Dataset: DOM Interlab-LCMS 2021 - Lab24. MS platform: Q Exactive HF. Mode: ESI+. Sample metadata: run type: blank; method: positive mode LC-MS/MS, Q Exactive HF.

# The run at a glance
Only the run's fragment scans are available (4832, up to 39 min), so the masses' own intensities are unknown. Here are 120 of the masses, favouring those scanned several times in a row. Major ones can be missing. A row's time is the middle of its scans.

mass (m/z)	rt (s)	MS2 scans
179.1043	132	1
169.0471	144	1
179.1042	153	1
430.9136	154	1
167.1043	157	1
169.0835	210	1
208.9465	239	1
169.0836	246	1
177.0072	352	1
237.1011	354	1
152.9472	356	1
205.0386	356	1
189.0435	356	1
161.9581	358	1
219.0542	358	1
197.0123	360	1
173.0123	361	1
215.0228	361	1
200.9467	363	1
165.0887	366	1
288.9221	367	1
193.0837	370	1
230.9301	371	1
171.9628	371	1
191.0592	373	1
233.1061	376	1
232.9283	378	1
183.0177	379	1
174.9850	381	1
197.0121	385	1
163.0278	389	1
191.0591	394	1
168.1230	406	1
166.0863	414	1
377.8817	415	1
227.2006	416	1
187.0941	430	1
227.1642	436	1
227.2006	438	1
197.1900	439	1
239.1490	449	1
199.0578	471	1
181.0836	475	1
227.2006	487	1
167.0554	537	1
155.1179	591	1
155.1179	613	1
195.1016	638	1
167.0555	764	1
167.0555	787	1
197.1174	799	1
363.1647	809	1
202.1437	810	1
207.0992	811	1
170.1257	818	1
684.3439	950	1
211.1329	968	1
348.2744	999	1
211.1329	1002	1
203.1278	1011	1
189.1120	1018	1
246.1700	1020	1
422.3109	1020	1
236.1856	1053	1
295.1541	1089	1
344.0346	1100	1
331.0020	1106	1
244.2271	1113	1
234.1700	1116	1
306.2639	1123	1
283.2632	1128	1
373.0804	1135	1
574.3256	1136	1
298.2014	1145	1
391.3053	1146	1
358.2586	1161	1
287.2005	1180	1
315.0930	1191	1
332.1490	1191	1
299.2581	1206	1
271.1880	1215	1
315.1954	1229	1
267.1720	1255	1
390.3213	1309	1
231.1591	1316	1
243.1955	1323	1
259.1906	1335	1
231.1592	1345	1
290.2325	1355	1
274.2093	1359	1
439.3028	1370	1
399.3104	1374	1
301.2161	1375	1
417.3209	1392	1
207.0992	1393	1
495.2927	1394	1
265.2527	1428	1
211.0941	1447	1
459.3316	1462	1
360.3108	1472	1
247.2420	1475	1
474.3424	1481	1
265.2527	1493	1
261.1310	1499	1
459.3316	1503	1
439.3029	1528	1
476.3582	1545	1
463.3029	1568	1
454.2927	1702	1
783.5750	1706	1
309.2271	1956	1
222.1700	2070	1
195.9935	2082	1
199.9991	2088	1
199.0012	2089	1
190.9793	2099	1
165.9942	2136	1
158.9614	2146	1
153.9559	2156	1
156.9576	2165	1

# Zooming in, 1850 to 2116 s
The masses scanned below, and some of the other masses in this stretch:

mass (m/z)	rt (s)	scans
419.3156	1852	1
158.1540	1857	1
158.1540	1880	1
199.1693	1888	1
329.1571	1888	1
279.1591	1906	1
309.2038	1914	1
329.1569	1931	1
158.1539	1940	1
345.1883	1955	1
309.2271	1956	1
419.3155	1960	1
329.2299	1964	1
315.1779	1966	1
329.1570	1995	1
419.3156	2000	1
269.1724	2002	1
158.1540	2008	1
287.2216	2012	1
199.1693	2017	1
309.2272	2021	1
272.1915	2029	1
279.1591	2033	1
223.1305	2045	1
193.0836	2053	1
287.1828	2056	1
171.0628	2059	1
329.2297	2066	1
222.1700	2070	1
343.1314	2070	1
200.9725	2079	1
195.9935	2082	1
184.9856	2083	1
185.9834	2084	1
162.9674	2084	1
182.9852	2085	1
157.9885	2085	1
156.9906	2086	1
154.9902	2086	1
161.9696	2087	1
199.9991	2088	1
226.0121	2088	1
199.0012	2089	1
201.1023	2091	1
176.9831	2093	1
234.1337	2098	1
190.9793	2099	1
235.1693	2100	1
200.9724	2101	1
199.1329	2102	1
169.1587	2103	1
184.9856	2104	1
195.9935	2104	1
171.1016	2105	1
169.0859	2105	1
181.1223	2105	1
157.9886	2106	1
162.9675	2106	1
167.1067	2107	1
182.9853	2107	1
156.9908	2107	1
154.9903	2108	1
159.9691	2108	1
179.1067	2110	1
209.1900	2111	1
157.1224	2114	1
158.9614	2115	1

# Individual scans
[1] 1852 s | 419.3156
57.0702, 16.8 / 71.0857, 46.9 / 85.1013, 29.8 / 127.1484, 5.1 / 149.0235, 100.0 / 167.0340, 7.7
Precursor ion composition C26H43O4+; no structure assigned.
Peak formulas, by exact mass:
- 57.0702 = C4H9+
- 71.0857 = C5H11+
- 85.1013 = C6H13+
- 127.1484 = C9H19+
- 149.0235 = C8H5O3+
- 167.0340 = C8H7O4+

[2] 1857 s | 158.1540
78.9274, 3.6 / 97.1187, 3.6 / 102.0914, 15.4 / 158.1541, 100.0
Ion C9H20NO+, likely [M+H]+ of C9H19NO; structure open.
Peak formulas, by exact mass:
- 102.0914 = C5H12NO+
- 158.1541 = C9H20NO+ (precursor)

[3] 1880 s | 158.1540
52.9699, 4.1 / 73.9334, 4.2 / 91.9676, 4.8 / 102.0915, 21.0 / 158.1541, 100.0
Ion C9H20NO+, likely [M+H]+ of C9H19NO; structure open.
Peak formulas, by exact mass:
- 102.0915 = C5H12NO+
- 158.1541 = C9H20NO+ (precursor)

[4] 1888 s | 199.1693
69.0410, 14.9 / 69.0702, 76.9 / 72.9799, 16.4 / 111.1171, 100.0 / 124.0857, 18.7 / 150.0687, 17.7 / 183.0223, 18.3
Ion C12H23O2+, likely [M+H]+ of C12H22O2; structure open.
Peak formulas, by exact mass:
- 69.0702 = C5H9+
- 111.1171 = C8H15+
Ranked candidates for C12H22O2 [M+H]+:
- 1-Octen-3-yl butyrate, C=CC(CCCCC)OC(=O)CCC (0.30)
- other (0.70)

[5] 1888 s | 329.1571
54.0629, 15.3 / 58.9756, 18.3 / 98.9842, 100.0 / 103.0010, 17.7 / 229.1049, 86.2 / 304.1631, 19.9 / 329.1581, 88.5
Candidate ion formulas, none certain: C14H26NaO7+ 0.11. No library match.

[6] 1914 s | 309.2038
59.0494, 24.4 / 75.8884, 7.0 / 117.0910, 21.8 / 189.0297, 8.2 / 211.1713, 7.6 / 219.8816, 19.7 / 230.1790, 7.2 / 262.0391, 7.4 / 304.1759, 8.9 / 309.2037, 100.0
Tentative composition C16H30NaO4+. This ion alone may not settle the call.

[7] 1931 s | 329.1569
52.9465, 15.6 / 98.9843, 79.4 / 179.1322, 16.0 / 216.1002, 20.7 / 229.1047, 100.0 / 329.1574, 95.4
Candidate ion formulas, none certain: C14H26NaO7+ 0.14. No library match.

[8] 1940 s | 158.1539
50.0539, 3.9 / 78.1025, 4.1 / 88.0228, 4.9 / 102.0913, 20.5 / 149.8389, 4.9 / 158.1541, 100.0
Ion C9H20NO+, likely [M+H]+ of C9H19NO; structure open.
Peak formulas, by exact mass:
- 102.0913 = C5H12NO+
- 158.1541 = C9H20NO+ (precursor)

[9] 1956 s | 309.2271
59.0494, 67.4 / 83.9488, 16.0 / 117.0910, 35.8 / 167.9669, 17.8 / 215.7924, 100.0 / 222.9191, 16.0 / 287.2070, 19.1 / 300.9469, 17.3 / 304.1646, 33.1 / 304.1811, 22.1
Tentative composition C15H33O6+.

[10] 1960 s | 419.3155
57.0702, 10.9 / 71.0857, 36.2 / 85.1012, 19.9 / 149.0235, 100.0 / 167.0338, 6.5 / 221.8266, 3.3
The ion is best explained as C26H43O4+.
Peak formulas, by exact mass:
- 57.0702 = C4H9+
- 71.0857 = C5H11+
- 85.1012 = C6H13+
- 149.0235 = C8H5O3+
- 167.0338 = C8H7O4+

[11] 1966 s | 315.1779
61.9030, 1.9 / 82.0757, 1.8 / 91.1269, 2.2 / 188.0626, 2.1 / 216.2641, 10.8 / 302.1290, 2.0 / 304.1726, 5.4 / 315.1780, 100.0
Tentative composition C14H28NaO6+.

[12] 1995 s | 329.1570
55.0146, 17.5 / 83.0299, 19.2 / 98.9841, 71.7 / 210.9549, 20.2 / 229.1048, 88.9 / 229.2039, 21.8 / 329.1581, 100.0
Candidate ion formulas, none certain: C14H26NaO7+ 0.11. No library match.

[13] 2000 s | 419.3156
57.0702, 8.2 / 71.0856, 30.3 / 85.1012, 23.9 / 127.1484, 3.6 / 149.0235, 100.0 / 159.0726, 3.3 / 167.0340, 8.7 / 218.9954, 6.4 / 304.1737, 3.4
The ion is C26H43O4+. Class: Benzene and substituted derivatives.
Peak formulas, by exact mass:
- 57.0702 = C4H9+
- 71.0856 = C5H11+
- 85.1012 = C6H13+
- 149.0235 = C8H5O3+
- 167.0340 = C8H7O4+

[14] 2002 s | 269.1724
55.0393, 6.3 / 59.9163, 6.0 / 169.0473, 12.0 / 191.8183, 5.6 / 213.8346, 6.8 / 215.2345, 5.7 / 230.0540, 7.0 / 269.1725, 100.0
Tentatively the lipid MG 10:0 (C13H26O4, [M+Na]+).

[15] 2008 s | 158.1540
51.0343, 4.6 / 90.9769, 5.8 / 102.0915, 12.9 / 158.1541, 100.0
Ion C9H20NO+, likely [M+H]+ of C9H19NO; structure open.
Peak formulas, by exact mass:
- 102.0915 = C5H12NO+
- 158.1541 = C9H20NO+ (precursor)

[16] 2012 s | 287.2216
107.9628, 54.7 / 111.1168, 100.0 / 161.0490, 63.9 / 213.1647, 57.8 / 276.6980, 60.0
Ion C16H31O4+, likely [M+H]+ of C16H30O4; structure open.

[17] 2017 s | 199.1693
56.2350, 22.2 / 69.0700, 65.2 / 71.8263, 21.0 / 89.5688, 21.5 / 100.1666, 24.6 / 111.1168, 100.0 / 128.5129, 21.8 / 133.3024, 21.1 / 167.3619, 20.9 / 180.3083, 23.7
The ion is C12H23O2+.

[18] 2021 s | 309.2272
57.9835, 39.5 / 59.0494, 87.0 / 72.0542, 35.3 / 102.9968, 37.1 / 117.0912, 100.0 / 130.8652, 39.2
[M+H]+ of C15H32O6, probably PPG (5), CC(O)COC(C)COC(C)COC(C)COC(C)CO. Class: Organooxygen compounds.
Peak formulas, by exact mass:
- 59.0494 = C3H7O+
- 117.0912 = C6H13O2+
Ranked candidates for C15H32O6 [M+H]+:
- PPG (5), CC(O)COC(C)COC(C)COC(C)COC(C)CO (0.77)
- other (0.23)

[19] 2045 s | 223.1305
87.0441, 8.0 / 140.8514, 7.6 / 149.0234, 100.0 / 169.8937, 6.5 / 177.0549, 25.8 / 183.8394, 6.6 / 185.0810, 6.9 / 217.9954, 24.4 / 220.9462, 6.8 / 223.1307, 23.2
The ion is C11H20NaO3+. This ion alone may not settle the call. Much of the strong signal is not assigned to this ion.

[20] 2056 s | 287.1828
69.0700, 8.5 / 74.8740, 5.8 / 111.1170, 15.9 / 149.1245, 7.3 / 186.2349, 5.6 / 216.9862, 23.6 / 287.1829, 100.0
By mass alone: 111.1170 C8H15+, 69.0700 C5H9+. No confident formula. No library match.

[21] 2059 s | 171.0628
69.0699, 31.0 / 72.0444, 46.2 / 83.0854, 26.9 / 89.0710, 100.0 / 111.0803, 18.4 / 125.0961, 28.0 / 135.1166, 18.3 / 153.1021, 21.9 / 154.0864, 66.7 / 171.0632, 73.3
Tentative composition C6H12NaO4+. The call may need more than this one scan.

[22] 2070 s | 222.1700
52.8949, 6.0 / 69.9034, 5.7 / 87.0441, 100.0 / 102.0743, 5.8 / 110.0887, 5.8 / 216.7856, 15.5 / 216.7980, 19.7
Tentative composition C10H24NO4+.
Peak formulas, by exact mass:
- 87.0441 = C4H7O2+

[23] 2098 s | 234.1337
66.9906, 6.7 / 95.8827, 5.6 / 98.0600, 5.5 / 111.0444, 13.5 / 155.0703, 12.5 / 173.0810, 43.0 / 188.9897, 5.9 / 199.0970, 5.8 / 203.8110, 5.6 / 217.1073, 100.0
The ion is C10H20NO5+.
Peak formulas, by exact mass:
- 111.0444 = C6H7O2+
- 155.0703 = C8H11O3+
- 173.0810 = C8H13O4+
- 199.0970 = C10H15O4+
- 217.1073 = C10H17O5+

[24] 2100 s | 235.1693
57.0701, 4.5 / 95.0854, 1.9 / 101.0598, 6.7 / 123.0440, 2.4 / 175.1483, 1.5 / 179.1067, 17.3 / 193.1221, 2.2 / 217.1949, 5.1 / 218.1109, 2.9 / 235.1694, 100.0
Ion C15H23O2+, likely [M+H]+ of C15H22O2; structure open.
Peak formulas, by exact mass:
- 57.0701 = C4H9+
- 95.0854 = C7H11+
- 101.0598 = C5H9O2+
- 123.0440 = C7H7O2+
- 175.1483 = C13H19+
- 179.1067 = C11H15O2+
- 193.1221 = C12H17O2+
- 235.1694 = C15H23O2+ (precursor)
Ranked candidates for C15H22O2 [M+H]+:
- 3,5-Ditert-butyl-4-hydroxybenzaldehyde, CC(C)(C)c1cc(C=O)cc(C(C)(C)C)c1O (0.37)
- 3,5-Di-tert-butylsalicylaldehyde, CC(C)(C)c1cc(C=O)c(O)c(C(C)(C)C)c1 (0.07)
- other (0.56)

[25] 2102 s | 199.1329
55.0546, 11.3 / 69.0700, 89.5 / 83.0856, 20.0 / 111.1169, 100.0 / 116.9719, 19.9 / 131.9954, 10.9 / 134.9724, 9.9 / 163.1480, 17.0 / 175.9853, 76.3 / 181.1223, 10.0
The ion is C11H19O3+.
Peak formulas, by exact mass:
- 55.0546 = C4H7+
- 69.0700 = C5H9+
- 83.0856 = C6H11+
- 111.1169 = C8H15+
- 181.1223 = C11H17O2+

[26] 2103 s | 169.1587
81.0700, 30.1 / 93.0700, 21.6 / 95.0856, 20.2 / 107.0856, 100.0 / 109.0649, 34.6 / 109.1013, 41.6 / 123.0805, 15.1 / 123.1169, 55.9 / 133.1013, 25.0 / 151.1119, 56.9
Ion C11H21O+, likely [M+H]+ of C11H20O; structure open.
Peak formulas, by exact mass:
- 81.0700 = C6H9+
- 95.0856 = C7H11+
- 107.0856 = C8H11+
- 109.1013 = C8H13+
- 123.1169 = C9H15+

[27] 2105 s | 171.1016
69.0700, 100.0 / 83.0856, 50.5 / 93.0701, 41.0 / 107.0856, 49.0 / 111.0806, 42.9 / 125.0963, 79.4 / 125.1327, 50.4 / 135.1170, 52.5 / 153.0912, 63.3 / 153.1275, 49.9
Ion C9H15O3+, likely [M+H]+ of C9H14O3; structure open.
Peak formulas, by exact mass:
- 69.0700 = C5H9+
- 83.0856 = C6H11+
- 93.0701 = C7H9+
- 107.0856 = C8H11+
- 111.0806 = C7H11O+
- 125.0963 = C8H13O+
- 153.0912 = C9H13O2+

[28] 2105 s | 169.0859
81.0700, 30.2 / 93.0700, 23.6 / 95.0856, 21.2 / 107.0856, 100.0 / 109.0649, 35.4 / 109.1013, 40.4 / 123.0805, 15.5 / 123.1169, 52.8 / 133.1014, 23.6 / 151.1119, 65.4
Ion C9H13O3+, likely [M+H]+ of C9H12O3; structure open.
Peak formulas, by exact mass:
- 81.0700 = C6H9+
- 93.0700 = C7H9+
- 95.0856 = C7H11+
- 107.0856 = C8H11+
- 109.0649 = C7H9O+
- 123.0805 = C8H11O+

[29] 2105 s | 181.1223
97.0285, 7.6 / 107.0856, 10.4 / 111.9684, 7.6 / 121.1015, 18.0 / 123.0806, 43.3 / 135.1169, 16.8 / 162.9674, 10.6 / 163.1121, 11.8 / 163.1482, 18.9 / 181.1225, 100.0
The ion is C11H17O2+.
Peak formulas, by exact mass:
- 97.0285 = C5H5O2+
- 107.0856 = C8H11+
- 121.1015 = C9H13+
- 123.0806 = C8H11O+
- 135.1169 = C10H15+
- 163.1121 = C11H15O+
- 181.1225 = C11H17O2+ (precursor)
Ranked candidates for C11H16O2 [M+H]+:
- Dihydroactinidiolide, CC1(C)CCCC2(C)OC(=O)C=C12 (0.09)
- CC1=C(C)C2(C)CC(=O)OC2(C)C1 (0.04)
- other (0.87)

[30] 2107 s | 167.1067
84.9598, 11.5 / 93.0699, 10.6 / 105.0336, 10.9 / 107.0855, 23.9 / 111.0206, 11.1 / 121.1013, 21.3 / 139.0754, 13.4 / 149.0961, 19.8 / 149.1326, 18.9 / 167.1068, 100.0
The ion is C10H15O2+.
Peak formulas, by exact mass:
- 93.0699 = C7H9+
- 105.0336 = C7H5O+
- 107.0855 = C8H11+
- 121.1013 = C9H13+
- 139.0754 = C8H11O2+
- 149.0961 = C10H13O+
- 167.1068 = C10H15O2+ (precursor)

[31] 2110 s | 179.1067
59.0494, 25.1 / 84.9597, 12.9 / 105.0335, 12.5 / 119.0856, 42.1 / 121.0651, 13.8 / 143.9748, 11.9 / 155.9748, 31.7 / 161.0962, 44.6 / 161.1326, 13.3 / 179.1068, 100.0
Ion C11H15O2+, likely [M+H]+ of C11H14O2; structure open.
Peak formulas, by exact mass:
- 59.0494 = C3H7O+
- 105.0335 = C7H5O+
- 119.0856 = C9H11+
- 121.0651 = C8H9O+
- 161.0962 = C11H13O+
- 179.1068 = C11H15O2+ (precursor)

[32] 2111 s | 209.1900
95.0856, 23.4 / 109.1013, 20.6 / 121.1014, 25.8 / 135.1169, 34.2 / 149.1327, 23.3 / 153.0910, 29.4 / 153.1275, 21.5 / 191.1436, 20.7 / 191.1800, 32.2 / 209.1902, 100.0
The ion is C14H25O+.
Peak formulas, by exact mass:
- 95.0856 = C7H11+
- 109.1013 = C8H13+
- 121.1014 = C9H13+
- 135.1169 = C10H15+
- 149.1327 = C11H17+
- 153.1275 = C10H17O+
- 191.1800 = C14H23+
- 209.1902 = C14H25O+ (precursor)

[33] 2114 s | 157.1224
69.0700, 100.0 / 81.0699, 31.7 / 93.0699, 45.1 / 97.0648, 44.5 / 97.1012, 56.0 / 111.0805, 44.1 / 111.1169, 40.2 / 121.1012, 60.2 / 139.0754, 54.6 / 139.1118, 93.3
Ion C9H17O2+, likely [M+H]+ of C9H16O2; structure open. Class: Lactones.
Peak formulas, by exact mass:
- 69.0700 = C5H9+
- 81.0699 = C6H9+
- 93.0699 = C7H9+
- 97.0648 = C6H9O+
- 97.1012 = C7H13+
- 111.0805 = C7H11O+
- 111.1169 = C8H15+
- 121.1012 = C9H13+
- 139.1118 = C9H15O+
Ranked candidates for C9H16O2 [M+H]+:
- Delta-nonalactone, CCCCC1CCCC(=O)O1 (0.10)
- Allyl hexanoate, C=CCOC(=O)CCCCC (0.08)
- Hept-trans-2-en-1-yl acetate, CCCCC=CCOC(C)=O (0.06)
- 8-ethyloxocan-2-one, CCC1CCCCCC(=O)O1 (0.06)
- -Nonanolactone, CCCCCC1CCC(=O)O1 (0.05)
- other (0.65)

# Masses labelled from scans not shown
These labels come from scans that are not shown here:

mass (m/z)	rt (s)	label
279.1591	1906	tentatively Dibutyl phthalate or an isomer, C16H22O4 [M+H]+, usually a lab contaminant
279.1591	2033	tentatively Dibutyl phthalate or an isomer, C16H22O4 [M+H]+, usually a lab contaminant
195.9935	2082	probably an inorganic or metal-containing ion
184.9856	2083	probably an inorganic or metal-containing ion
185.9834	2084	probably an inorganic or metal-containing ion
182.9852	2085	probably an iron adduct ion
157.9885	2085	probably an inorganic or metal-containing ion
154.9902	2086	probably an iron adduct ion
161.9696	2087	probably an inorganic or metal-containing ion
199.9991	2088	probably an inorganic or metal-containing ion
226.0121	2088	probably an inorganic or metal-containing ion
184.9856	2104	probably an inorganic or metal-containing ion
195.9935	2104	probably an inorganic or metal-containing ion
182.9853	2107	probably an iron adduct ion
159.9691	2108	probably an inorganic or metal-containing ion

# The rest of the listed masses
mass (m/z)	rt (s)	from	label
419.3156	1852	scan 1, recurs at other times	C26H43O4+ (perhaps background, or a peak's tail)
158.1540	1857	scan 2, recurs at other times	probably C9H19NO [M+H]+ (perhaps background, or a peak's tail)
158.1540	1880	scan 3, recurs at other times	probably C9H19NO [M+H]+ (perhaps background, or a peak's tail)
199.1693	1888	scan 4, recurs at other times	probably C12H22O2 [M+H]+ (perhaps background, or a peak's tail)
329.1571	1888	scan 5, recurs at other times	unlabelled (perhaps background, or a peak's tail)
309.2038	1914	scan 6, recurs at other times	tentatively C16H30NaO4+ (perhaps background, or a peak's tail)
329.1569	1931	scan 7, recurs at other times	unlabelled (perhaps background, or a peak's tail)
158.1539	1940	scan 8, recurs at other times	probably C9H19NO [M+H]+ (perhaps background, or a peak's tail)
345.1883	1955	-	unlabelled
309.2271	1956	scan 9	tentatively C15H33O6+
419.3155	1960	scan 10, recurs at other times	C26H43O4+ (perhaps background, or a peak's tail)
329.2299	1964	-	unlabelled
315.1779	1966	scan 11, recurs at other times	tentatively C14H28NaO6+ (perhaps background, or a peak's tail)
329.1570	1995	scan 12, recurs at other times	unlabelled (perhaps background, or a peak's tail)
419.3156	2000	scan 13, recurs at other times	C26H43O4+ (perhaps background, or a peak's tail)
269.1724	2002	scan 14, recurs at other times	tentatively MG 10:0, C13H26O4 [M+Na]+ (perhaps background, or a peak's tail)
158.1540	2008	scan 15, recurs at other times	probably C9H19NO [M+H]+ (perhaps background, or a peak's tail)
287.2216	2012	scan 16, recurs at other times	probably C16H30O4 [M+H]+ (perhaps background, or a peak's tail)
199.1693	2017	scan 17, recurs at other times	probably C12H23O2+ (perhaps background, or a peak's tail)
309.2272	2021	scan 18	likely PPG (5), C15H32O6 [M+H]+, usually a lab contaminant
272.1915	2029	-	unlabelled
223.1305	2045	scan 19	probably C11H20NaO3+ (the spectrum may be mixed)
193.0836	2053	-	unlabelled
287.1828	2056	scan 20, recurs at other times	unlabelled (perhaps background, or a peak's tail)
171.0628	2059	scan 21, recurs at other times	tentatively C6H12NaO4+ (perhaps background, or a peak's tail)
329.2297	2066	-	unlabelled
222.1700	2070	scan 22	tentatively C10H24NO4+
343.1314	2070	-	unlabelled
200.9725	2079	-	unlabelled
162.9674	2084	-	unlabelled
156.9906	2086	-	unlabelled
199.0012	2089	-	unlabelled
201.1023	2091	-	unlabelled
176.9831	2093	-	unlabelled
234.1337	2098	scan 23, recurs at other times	C10H20NO5+ (perhaps background, or a peak's tail)
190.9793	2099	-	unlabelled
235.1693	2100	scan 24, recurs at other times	probably C15H22O2 [M+H]+ (perhaps background, or a peak's tail)
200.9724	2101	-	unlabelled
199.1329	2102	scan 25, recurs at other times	C11H19O3+ (perhaps background, or a peak's tail)
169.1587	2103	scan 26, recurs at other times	probably C11H20O [M+H]+ (perhaps background, or a peak's tail)
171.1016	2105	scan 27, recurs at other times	probably C9H14O3 [M+H]+ (perhaps background, or a peak's tail)
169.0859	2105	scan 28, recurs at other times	probably C9H12O3 [M+H]+ (perhaps background, or a peak's tail)
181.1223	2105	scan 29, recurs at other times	C11H17O2+ (perhaps background, or a peak's tail)
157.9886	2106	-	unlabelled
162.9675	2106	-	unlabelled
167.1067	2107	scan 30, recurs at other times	C10H15O2+ (perhaps background, or a peak's tail)
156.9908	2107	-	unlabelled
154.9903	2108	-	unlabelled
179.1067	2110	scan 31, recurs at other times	probably C11H14O2 [M+H]+ (perhaps background, or a peak's tail)
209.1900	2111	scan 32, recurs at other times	C14H25O+ (perhaps background, or a peak's tail)
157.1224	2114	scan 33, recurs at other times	probably C9H16O2 [M+H]+ (perhaps background, or a peak's tail)
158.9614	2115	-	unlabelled